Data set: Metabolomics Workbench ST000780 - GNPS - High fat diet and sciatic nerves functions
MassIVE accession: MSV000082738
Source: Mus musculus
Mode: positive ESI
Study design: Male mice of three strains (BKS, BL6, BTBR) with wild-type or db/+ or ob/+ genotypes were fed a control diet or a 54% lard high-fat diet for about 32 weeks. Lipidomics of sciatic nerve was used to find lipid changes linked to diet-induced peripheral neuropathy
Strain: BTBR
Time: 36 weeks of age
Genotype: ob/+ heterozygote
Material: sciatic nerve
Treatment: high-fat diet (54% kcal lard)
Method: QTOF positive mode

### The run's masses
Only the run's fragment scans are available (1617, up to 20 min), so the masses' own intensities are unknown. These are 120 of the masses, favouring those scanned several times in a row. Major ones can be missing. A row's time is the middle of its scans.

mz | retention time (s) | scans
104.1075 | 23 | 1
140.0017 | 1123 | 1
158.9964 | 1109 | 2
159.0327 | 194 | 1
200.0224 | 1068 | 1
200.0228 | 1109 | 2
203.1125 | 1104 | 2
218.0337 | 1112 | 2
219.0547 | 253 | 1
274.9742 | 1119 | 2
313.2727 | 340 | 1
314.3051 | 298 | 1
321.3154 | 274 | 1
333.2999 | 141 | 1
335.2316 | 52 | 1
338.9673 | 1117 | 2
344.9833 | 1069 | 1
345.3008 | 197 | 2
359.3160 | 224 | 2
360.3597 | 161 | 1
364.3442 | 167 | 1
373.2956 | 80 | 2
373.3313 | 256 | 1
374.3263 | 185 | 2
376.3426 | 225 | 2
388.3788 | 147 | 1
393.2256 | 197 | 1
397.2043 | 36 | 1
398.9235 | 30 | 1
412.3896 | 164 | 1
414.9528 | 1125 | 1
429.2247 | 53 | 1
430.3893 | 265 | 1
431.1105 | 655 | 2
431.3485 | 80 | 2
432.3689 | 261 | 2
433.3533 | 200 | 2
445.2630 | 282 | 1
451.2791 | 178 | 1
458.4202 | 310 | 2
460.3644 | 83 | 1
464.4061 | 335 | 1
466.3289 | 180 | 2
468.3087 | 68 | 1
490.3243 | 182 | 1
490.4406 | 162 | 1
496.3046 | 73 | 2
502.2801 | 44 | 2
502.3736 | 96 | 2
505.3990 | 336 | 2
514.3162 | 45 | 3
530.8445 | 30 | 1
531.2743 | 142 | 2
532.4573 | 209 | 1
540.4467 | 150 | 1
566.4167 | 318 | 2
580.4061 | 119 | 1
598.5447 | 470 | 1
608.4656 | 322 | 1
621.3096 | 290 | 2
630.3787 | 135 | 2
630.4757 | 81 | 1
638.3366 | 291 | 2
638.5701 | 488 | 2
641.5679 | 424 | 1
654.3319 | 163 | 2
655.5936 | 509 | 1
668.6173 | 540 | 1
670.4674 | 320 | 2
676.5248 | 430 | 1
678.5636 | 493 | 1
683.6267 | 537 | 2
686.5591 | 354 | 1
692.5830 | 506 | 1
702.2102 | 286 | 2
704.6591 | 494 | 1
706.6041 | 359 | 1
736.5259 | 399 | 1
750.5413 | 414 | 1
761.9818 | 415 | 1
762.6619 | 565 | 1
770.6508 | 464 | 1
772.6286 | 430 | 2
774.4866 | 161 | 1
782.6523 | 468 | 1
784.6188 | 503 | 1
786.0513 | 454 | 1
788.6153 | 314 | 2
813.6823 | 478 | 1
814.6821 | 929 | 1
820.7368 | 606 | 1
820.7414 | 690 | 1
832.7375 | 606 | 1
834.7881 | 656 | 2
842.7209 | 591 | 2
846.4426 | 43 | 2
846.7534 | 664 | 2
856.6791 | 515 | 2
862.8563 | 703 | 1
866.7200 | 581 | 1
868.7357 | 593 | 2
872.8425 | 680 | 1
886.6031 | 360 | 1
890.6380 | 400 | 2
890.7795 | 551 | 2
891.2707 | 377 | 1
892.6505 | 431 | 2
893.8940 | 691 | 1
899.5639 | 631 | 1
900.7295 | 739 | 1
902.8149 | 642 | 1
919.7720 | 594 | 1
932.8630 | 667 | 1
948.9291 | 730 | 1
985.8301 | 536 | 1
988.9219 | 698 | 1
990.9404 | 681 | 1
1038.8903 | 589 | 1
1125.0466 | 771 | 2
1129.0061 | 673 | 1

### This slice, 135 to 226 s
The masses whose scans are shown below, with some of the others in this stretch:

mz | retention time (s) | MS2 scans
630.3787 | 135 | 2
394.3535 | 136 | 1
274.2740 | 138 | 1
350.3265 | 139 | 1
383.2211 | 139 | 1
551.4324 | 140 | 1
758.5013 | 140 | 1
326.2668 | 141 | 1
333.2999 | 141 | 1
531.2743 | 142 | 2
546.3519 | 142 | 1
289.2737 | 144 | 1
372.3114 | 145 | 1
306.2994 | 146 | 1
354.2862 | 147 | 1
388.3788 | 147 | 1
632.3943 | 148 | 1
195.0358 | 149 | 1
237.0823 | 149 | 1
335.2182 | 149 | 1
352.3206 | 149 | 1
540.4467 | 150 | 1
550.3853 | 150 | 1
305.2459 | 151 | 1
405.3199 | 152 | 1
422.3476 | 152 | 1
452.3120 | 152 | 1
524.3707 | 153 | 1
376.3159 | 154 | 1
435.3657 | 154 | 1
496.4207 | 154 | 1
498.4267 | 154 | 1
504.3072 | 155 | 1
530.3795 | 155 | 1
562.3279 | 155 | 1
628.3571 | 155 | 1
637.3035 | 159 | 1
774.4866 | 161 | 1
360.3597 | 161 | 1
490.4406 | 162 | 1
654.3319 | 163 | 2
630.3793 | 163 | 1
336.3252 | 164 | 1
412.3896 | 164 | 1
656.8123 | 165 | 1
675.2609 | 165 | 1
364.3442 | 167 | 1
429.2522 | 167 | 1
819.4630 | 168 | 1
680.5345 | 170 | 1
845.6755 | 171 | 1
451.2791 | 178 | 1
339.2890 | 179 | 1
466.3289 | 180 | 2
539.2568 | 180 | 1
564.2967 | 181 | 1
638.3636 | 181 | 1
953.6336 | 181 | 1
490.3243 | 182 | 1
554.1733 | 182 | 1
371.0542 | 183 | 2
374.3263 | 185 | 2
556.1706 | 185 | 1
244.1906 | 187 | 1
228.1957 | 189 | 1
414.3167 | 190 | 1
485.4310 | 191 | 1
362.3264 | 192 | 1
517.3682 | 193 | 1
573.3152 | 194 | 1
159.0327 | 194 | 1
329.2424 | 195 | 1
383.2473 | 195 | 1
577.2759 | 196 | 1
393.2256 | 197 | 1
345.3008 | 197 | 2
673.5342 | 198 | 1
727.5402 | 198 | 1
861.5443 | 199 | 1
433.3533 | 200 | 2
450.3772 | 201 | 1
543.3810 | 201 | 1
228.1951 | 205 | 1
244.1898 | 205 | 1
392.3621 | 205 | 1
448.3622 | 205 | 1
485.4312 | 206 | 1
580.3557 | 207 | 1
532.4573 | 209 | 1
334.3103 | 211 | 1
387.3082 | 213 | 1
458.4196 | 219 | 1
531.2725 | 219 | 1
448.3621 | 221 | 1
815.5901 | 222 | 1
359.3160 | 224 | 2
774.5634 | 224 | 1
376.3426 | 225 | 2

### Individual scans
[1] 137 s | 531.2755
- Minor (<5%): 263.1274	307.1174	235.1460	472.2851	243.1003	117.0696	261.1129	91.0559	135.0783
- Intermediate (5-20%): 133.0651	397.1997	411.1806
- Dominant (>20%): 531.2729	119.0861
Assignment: Best ion formula, uncertain: C33H39O6+. Another ion of the same compound would help confirm this. (p = 0.76).
Fragment ions: m/z 531.2729 C33H39O6+ (precursor); m/z 411.1806 C24H27O6+; m/z 397.1997 C24H29O5+; m/z 307.1174 C16H19O6+; m/z 263.1274 C15H19O4+; m/z 133.0651 C9H9O+; m/z 119.0861 C9H11+

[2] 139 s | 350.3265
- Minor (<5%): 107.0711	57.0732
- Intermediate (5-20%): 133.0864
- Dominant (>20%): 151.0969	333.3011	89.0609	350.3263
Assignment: Tentatively 2-[2-(2-tridecoxyethoxy)ethoxy]ethanol, CCCCCCCCCCCCCOCCOCCOCCO or a related isomer (C19H40O4, [M+NH4]+). (p = 0.51). Likely class: Organooxygen compounds.
Fragment ions: m/z 350.3263 C19H44NO4+ (precursor); m/z 333.3011 C19H41O4+ (NH3 lost); m/z 151.0969 C6H15O4+

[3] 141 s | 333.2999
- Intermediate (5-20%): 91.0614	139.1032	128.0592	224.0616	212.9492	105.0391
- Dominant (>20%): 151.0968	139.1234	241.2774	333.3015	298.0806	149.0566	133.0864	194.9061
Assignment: Appears at about the same time as scan 2, and together they fit one molecule, C19H40O4, as [M+NH4]+ there and [M+H]+ here. The ion is then C19H41O4+.

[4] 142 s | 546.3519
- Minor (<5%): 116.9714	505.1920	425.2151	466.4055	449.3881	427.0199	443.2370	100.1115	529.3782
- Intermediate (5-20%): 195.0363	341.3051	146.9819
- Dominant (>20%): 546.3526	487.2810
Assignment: A weak lead: LPC 18:0, C26H54NO7P, [M+Na]+. (p = 0.70).
Fragment ions: m/z 546.3526 C26H54NNaO7P+ (precursor); m/z 487.2810 C23H45NaO7P+ (C3H9N lost); m/z 341.3051 C21H41O3+; m/z 146.9819 C2H5NaO4P+; m/z 116.9714 CH3NaO3P+; m/z 100.1115 C6H14N+

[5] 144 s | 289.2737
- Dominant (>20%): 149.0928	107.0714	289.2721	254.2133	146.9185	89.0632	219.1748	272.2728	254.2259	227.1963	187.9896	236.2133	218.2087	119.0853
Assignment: Best ion formula, uncertain: C17H37O3+. This scan alone may not settle the call.

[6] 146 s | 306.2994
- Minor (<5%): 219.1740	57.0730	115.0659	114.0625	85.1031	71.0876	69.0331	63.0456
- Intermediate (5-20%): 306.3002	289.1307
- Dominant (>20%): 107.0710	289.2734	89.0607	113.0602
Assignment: Likely formula C17H36O3 ([M+NH4]+, ion C17H40NO3+). (p = 0.95). Likely class: Organooxygen compounds.
Possible structures for C17H36O3 [M+NH4]+ (probability): 2-(2-tridecoxyethoxy)ethanol, CCCCCCCCCCCCCOCCOCCO, p=0.44; 2-[2-(11-methyldodecoxy)ethoxy]ethanol, CC(C)CCCCCCCCCCOCCOCCO, p=0.03; something else, p=0.53
Fragment ions: m/z 306.3002 C17H40NO3+ (precursor); m/z 289.2734 C17H37O3+ (NH3 lost); m/z 107.0710 C4H11O3+

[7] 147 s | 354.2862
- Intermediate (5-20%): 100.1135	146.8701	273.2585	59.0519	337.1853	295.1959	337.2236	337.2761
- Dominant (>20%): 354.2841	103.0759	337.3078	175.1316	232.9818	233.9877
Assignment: Small ions: 100.1135 C6H14N+.

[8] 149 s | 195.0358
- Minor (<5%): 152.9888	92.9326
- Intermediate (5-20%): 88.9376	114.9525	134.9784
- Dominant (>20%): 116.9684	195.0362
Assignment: Likely inorganic or metal-containing ion. (p = 0.80)

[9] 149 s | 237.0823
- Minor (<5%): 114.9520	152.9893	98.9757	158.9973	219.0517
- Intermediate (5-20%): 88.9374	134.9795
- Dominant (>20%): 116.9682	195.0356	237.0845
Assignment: Likely inorganic or metal-containing ion. (p = 0.93)

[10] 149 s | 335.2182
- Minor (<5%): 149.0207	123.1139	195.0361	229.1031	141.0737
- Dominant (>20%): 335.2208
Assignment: The ion is C18H32NaO4+. (p = 0.92).
Fragment ions: m/z 335.2208 C18H32NaO4+ (precursor); m/z 149.0207 C6H6NaO3+

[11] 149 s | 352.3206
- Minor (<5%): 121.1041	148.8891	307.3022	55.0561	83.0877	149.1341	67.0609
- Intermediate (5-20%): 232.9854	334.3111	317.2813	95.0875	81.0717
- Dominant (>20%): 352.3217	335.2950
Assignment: The ion is C22H42NO2+. (p = 0.99).
Fragment ions: m/z 352.3217 C22H42NO2+ (precursor); m/z 335.2950 C22H39O2+ (NH3 lost); m/z 334.3111 C22H40NO+ (H2O lost); m/z 307.3022 C21H39O+ (CH3NO lost); m/z 149.1341 C11H17+

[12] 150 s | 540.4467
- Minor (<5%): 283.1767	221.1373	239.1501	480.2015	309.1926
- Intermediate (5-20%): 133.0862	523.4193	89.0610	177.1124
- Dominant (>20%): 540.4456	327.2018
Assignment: Likely formula C28H58O8 ([M+NH4]+, ion C28H62NO8+). (p = 0.87).
Possible structures for C28H58O8 [M+NH4]+ (probability): CCCCCCCCCCCCCCOCCOCCOCCOCCOCCOCCOCCO, p=0.26; CCCCCCCCCCCCC(C)OCCOCCOCCOCCOCCOCCOCCO (in silico), p=0.06; something else, p=0.68
Fragment ions: m/z 540.4456 C28H62NO8+ (precursor); m/z 523.4193 C28H59O8+ (NH3 lost); m/z 327.2018 C14H31O8+; m/z 283.1767 C12H27O7+

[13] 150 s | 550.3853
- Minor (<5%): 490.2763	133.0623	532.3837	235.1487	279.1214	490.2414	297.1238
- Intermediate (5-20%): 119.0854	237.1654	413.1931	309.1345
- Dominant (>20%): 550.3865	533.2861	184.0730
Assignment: The ion is C28H57NO7P+. (p = 1.00). Likely class: Glycerophospholipids.
Fragment ions: m/z 550.3865 C28H57NO7P+ (precursor); m/z 297.1238 C15H22O4P+; m/z 237.1654 C18H21+; m/z 235.1487 C18H19+; m/z 184.0730 C5H15NO4P+; m/z 119.0854 C9H11+

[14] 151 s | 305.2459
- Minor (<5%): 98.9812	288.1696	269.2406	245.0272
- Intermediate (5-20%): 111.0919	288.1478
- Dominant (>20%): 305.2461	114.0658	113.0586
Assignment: Best ion formula, uncertain: C18H34NaO2+. Another ion of the same compound would help confirm this.

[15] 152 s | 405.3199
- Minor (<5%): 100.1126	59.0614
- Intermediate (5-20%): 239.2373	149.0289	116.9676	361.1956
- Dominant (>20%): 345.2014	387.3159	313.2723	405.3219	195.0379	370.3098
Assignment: The ion is C22H45O6+. Another ion of the same compound would help confirm this.

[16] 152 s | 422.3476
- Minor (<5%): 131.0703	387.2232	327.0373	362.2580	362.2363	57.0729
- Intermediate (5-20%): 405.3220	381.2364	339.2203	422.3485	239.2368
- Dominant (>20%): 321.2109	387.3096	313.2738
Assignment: The ion is C22H48NO6+. (p = 1.00). Likely class: Glycerolipids.
Fragment ions: m/z 422.3485 C22H48NO6+ (precursor); m/z 405.3220 C22H45O6+ (NH3 lost); m/z 387.3096 C22H43O5+ (H2O + NH3 lost); m/z 313.2738 C19H37O3+

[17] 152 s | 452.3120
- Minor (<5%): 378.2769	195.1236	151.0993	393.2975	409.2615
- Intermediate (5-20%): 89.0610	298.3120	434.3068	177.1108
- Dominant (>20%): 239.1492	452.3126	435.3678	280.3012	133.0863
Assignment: The ion is C22H47NO6P+. This scan alone may not settle the call.

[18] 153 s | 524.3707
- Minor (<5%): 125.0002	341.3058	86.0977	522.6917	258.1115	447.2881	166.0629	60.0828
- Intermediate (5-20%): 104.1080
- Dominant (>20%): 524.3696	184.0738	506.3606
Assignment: [M+H]+ of LPC 18:0, C26H54NO7P (rule-based lipid annotation).
Fragment ions: m/z 524.3696 C26H55NO7P+ (precursor); m/z 506.3606 C26H53NO6P+ (H2O lost); m/z 341.3058 C21H41O3+; m/z 184.0738 C5H15NO4P+; m/z 125.0002 C2H6O4P+; m/z 104.1080 C5H14NO+; m/z 86.0977 C5H12N+

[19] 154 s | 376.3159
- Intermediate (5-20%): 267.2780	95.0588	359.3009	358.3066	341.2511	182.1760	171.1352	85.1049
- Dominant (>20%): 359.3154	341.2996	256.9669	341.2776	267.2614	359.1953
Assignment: The ion is C22H43NNaO2+. Another ion of the same compound would help confirm this.

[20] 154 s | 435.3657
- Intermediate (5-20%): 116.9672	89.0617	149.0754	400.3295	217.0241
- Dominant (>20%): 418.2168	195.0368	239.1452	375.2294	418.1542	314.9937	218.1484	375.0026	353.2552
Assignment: Best ion formula, uncertain: C24H51O6+. This scan alone may not settle the call.

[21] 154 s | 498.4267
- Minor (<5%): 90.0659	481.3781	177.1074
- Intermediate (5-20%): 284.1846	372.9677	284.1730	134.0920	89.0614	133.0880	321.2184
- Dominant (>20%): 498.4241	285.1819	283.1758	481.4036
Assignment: Best ion formula, uncertain: C26H58NO7+. The selected precursor is its M+2 isotope peak.

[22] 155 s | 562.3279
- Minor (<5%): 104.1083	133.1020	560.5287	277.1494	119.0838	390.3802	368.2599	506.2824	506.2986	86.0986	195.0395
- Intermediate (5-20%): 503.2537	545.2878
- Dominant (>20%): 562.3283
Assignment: Elutes with scan 18, and the two masses fit one molecule, C26H54NO7P, as [M+H]+ there and [M+K]+ here. Going by this scan only: Small ions: 133.1020 C10H13+, 104.1083 C5H14NO+. Often a marker: 104.1083 (choline); isomers are possible.

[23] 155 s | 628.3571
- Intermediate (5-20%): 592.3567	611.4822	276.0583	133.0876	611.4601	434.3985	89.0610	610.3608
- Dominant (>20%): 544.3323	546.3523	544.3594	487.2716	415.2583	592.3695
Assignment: Formula candidates: C30H56NNaO9P+, score 0.28. Small ions: 89.0610 C4H9O2+.

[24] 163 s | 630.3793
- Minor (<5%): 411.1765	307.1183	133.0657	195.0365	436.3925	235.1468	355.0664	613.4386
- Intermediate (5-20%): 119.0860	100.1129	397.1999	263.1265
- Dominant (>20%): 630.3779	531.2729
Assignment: Formula candidates: C32H57NO9P+, score 0.08. Small ions: 119.0860 C9H11+, 100.1129 C6H14N+.

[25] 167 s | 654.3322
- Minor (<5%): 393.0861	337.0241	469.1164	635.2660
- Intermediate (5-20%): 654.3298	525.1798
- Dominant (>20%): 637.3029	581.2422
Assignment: Tentatively CC(C)(C)c1ccc(OP2(=O)OCC3(CO2)COP(=O)(Oc2ccc(C(C)(C)C)cc2C(C)(C)C)OC3)c(C(C)(C)C)c1 (C33H50O8P2, [M+NH4]+). (p = 0.63).
Possible structures for C33H50O8P2 [M+NH4]+ (probability): CC(C)(C)c1ccc(OP2(=O)OCC3(CO2)COP(=O)(Oc2ccc(C(C)(C)C)cc2C(C)(C)C)OC3)c(C(C)(C)C)c1, p=0.63; something else, p=0.37
Fragment ions: m/z 654.3298 C33H54NO8P2+ (precursor); m/z 637.3029 C33H51O8P2+ (NH3 lost); m/z 581.2422 C29H43O8P2+ (C4H11N lost); m/z 525.1798 C25H35O8P2+

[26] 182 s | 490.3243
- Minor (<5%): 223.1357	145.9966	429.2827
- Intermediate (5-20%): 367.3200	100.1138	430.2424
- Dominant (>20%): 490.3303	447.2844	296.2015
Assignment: Likely the lipid LPE O-18:0 (C23H50NO6P, [M+Na]+). (p = 0.79).
Fragment ions: m/z 490.3303 C23H50NNaO6P+ (precursor); m/z 447.2844 C21H45NaO6P+ (C2H5N lost); m/z 367.3200 C21H44NaO3+; m/z 296.2015 C13H31NO4P+

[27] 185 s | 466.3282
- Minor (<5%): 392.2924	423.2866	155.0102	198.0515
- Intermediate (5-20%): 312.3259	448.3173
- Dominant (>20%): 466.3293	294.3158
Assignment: The ion is C23H49NO6P+. (p = 1.00). Likely class: Glycerophospholipids.
Fragment ions: m/z 466.3293 C23H49NO6P+ (precursor); m/z 448.3173 C23H47NO5P+ (H2O lost); m/z 392.2924 C20H43NO4P+ (C3H6O2 lost); m/z 312.3259 C20H42NO+; m/z 294.3158 C20H40N+

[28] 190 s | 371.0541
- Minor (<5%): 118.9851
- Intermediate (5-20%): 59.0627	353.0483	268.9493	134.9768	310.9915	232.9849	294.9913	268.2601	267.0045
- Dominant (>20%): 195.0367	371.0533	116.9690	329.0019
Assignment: Likely metal adduct ion. (p = 0.78)

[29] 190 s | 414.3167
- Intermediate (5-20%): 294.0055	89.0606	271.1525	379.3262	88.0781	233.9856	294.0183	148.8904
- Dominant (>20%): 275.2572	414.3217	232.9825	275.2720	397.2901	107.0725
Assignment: Precursor loses NH3 to 397.2901. Small ions: 89.0606 C4H9O2+.

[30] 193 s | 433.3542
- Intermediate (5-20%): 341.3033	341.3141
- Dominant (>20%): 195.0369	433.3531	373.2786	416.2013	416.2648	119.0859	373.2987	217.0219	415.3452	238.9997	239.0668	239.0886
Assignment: Best ion formula, uncertain: C24H49O6+. This scan alone may not settle the call.

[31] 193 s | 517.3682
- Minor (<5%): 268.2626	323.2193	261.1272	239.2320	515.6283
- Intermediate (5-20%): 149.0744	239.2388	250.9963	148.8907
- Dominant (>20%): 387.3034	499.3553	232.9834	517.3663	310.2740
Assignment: Likely formula C27H52N2O5S ([M+H]+, ion C27H53N2O5S+). (p = 0.98).
Possible structures for C27H52N2O5S [M+H]+ (probability): CCCCCCCCCCCCCCCC(=O)SCCNC(=O)CCNC(=O)C(O)C(C)(C)CO (in silico), p=0.15; something else, p=0.85
Fragment ions: m/z 517.3663 C27H53N2O5S+ (precursor); m/z 499.3553 C27H51N2O4S+ (H2O lost); m/z 310.2740 C19H36NO2+; m/z 268.2626 C17H34NO+; m/z 239.2388 C16H31O+; m/z 149.0744 C5H13N2OS+

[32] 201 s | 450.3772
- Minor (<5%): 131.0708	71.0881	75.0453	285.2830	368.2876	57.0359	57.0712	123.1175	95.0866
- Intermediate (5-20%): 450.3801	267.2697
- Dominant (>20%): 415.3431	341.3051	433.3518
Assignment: Tentatively 3-(2,3-Dihydroxypropoxy)-2-hydroxypropyl stearate, CCCCCCCCCCCCCCCCCC(=O)OCC(O)COCC(O)CO or a related isomer (C24H48O6, [M+NH4]+). (p = 0.65). Likely class: Glycerolipids.
Fragment ions: m/z 450.3801 C24H52NO6+ (precursor); m/z 433.3518 C24H49O6+ (NH3 lost); m/z 415.3431 C24H47O5+ (H2O + NH3 lost); m/z 341.3051 C21H41O3+

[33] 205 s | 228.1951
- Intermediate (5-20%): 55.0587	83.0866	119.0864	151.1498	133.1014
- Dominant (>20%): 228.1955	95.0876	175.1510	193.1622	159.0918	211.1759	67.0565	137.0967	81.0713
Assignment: The ion is C13H26NO2+. This scan alone may not settle the call. Some main peaks are unassigned, so the spectrum may be mixed.

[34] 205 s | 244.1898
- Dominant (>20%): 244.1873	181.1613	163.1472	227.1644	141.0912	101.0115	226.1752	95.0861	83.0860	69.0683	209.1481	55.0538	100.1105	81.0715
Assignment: Precursor loses NH3 to 227.1644. Small ions: 95.0861 C7H11+, 83.0860 C6H11+, 55.0538 C4H7+.

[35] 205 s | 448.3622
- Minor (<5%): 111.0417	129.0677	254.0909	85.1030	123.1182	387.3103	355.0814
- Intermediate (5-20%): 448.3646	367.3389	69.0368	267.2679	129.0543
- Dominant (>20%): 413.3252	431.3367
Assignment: Best ion formula, uncertain: C24H50NO6+.
Fragment ions: m/z 448.3646 C24H50NO6+ (precursor); m/z 431.3367 C24H47O6+ (NH3 lost); m/z 413.3252 C24H45O5+ (H2O + NH3 lost); m/z 267.2679 C18H35O+; m/z 129.0543 C6H9O3+

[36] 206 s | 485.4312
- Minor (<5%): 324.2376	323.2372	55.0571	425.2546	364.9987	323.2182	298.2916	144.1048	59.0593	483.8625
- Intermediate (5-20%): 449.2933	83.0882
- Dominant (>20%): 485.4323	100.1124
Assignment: Formula candidates: C28H57N2O4+, score 0.26. Small ions: 100.1124 C6H14N+.

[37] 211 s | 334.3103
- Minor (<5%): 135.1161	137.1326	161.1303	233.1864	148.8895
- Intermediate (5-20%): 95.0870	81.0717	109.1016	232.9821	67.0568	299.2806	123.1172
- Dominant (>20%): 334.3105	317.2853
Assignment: The ion is C22H40NO+. (p = 0.99).
Fragment ions: m/z 334.3105 C22H40NO+ (precursor); m/z 317.2853 C22H37O+ (NH3 lost); m/z 137.1326 C10H17+; m/z 135.1161 C10H15+; m/z 123.1172 C9H15+; m/z 109.1016 C8H13+; m/z 95.0870 C7H11+

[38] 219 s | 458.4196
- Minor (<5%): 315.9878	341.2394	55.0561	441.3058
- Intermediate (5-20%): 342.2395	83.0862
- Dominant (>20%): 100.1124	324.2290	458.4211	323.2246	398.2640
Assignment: Small ions: 100.1124 C6H14N+, 83.0862 C6H11+.

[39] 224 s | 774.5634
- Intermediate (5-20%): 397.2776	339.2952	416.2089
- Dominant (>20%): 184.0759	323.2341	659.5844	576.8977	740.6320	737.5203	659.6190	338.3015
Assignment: Best ion formula, uncertain: C42H81NO9P+.

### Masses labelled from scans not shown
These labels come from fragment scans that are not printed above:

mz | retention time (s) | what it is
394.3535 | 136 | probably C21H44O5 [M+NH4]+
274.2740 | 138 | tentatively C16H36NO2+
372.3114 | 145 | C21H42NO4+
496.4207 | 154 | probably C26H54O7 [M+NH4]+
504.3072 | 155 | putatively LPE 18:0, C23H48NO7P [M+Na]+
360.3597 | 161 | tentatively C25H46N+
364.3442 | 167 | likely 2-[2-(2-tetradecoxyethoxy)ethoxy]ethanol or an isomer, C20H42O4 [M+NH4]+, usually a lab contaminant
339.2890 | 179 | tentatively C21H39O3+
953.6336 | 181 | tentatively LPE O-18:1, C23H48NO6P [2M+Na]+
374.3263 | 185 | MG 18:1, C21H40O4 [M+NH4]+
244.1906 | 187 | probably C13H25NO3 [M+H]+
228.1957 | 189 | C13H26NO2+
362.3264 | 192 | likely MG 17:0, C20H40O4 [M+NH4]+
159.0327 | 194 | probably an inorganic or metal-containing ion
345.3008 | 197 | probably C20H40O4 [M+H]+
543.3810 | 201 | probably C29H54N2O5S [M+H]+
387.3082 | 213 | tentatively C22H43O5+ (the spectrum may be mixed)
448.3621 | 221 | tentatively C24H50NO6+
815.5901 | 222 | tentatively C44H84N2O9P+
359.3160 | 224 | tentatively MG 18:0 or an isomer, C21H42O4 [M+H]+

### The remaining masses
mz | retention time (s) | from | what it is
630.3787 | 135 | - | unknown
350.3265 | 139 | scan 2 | tentatively 2-[2-(2-tridecoxyethoxy)ethoxy]ethanol or an isomer, C19H40O4 [M+NH4]+, usually a lab contaminant
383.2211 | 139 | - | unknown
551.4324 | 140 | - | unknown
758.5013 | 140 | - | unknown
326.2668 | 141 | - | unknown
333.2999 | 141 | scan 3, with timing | probably [M+H]+ of the molecule that gives 350.3265 (tentatively 2-[2-(2-tridecoxyethoxy)ethoxy]ethanol or an isomer), usually a lab contaminant
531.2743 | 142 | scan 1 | tentatively C33H39O6+
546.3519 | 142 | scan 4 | tentatively LPC 18:0, C26H54NO7P [M+Na]+
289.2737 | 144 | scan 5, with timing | probably [M+H]+ of the molecule that gives 306.2994 (C17H36O3)
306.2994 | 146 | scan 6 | probably C17H36O3 [M+NH4]+
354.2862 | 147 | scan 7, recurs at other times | unknown (perhaps background, or a peak's tail)
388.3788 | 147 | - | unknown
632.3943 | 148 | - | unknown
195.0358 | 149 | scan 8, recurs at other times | probably an inorganic or metal-containing ion (perhaps background, or a peak's tail)
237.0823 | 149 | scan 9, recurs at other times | probably an inorganic or metal-containing ion (perhaps background, or a peak's tail)
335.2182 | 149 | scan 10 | C18H32NaO4+
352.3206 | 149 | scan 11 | C22H42NO2+
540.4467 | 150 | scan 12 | probably C28H58O8 [M+NH4]+
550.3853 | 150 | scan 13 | C28H57NO7P+
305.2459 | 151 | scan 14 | tentatively C18H34NaO2+
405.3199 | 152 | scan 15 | probably C22H45O6+
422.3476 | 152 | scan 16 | C22H48NO6+
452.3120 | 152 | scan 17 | probably C22H47NO6P+
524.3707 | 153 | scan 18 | LPC 18:0, C26H54NO7P [M+H]+
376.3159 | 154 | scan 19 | probably C22H43NNaO2+
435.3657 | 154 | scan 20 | tentatively C24H51O6+
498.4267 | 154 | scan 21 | perhaps an isotope peak of C26H58NO7+
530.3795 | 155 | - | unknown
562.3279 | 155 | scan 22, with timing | probably [M+K]+ of the molecule that gives 524.3707 (LPC 18:0)
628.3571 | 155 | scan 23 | unknown
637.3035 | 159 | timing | probably [M+H]+ of the molecule that gives 654.3319 (C33H50O8P2), usually a lab contaminant
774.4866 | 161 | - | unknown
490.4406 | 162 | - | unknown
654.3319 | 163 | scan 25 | tentatively CC(C)(C)c1ccc(OP2(=O)OCC3(CO2)COP(=O)(Oc2ccc(C(C)(C)C)cc2C(C)(C)C)OC3)c(C(C)(C)C)c1, C33H50O8P2 [M+NH4]+, usually a lab contaminant
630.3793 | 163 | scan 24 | unknown
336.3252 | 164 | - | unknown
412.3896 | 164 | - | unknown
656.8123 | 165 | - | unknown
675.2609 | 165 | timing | probably [M+K]+ of the molecule that gives 654.3319 (C33H50O8P2), usually a lab contaminant
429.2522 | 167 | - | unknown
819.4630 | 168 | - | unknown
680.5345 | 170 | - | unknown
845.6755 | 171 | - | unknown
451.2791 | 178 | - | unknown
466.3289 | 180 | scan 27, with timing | probably [M+H]+ of the molecule that gives 953.6336 (tentatively LPE O-18:1)
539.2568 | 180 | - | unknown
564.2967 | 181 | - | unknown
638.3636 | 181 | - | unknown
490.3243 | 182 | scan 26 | likely LPE O-18:0, C23H50NO6P [M+Na]+
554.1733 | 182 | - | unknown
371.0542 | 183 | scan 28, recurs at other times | probably a metal adduct ion (perhaps background, or a peak's tail)
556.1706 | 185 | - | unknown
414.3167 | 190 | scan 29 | unknown
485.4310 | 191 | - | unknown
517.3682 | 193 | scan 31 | probably C27H52N2O5S [M+H]+
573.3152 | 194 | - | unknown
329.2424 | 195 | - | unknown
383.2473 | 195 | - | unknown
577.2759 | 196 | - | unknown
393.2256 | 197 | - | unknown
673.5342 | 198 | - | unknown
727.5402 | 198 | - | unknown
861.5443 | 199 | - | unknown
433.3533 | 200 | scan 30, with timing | probably [M+H]+ of the molecule that gives 450.3772 (C24H48O6), usually a lab contaminant
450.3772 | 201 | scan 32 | tentatively 3-(2,3-Dihydroxypropoxy)-2-hydroxypropyl stearate or an isomer, C24H48O6 [M+NH4]+, usually a lab contaminant
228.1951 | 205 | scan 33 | probably C13H26NO2+ (the spectrum may be mixed)
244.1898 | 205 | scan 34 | unknown
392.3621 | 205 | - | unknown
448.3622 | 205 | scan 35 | tentatively C24H50NO6+
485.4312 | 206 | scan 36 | unknown
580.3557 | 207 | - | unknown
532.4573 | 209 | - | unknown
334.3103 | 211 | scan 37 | C22H40NO+
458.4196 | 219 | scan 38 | unknown
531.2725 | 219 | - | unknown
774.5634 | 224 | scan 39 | tentatively C42H81NO9P+
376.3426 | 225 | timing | probably [M+NH4]+ of the molecule that gives 359.3160 (tentatively MG 18:0 or an isomer)

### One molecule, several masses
- At 139 s, 2 masses probably come from one molecule, tentatively 2-[2-(2-tridecoxyethoxy)ethoxy]ethanol or an isomer (C19H40O4), usually a lab contaminant: 350.3265 [M+NH4]+ and 333.2999 [M+H]+.
- At 146 s, 2 masses probably come from one molecule, C17H36O3: 306.2994 [M+NH4]+ and 289.2737 [M+H]+.
- At 153 s, 2 masses probably come from one molecule, LPC 18:0 (C26H54NO7P): 524.3707 [M+H]+ and 562.3279 [M+K]+.
- At 163 s, 3 masses probably come from one molecule, tentatively CC(C)(C)c1ccc(OP2(=O)OCC3(CO2)COP(=O)(Oc2ccc(C(C)(C)C)cc2C(C)(C)C)OC3)c(C(C)(C)C)c1 (C33H50O8P2), usually a lab contaminant: 654.3319 [M+NH4]+, 637.3035 [M+H]+ and 675.2609 [M+K]+.
- At 181 s, 2 masses probably come from one molecule, tentatively LPE O-18:1 (C23H48NO6P): 953.6336 [2M+Na]+ and 466.3289 [M+H]+.
- At 201 s, 2 masses probably come from one molecule, tentatively 3-(2,3-Dihydroxypropoxy)-2-hydroxypropyl stearate or an isomer (C24H48O6), usually a lab contaminant: 450.3772 [M+NH4]+ and 433.3533 [M+H]+.
- At 224 s, 2 masses probably come from one molecule, tentatively MG 18:0 or an isomer (C21H42O4): 359.3160 [M+H]+ and 376.3426 [M+NH4]+.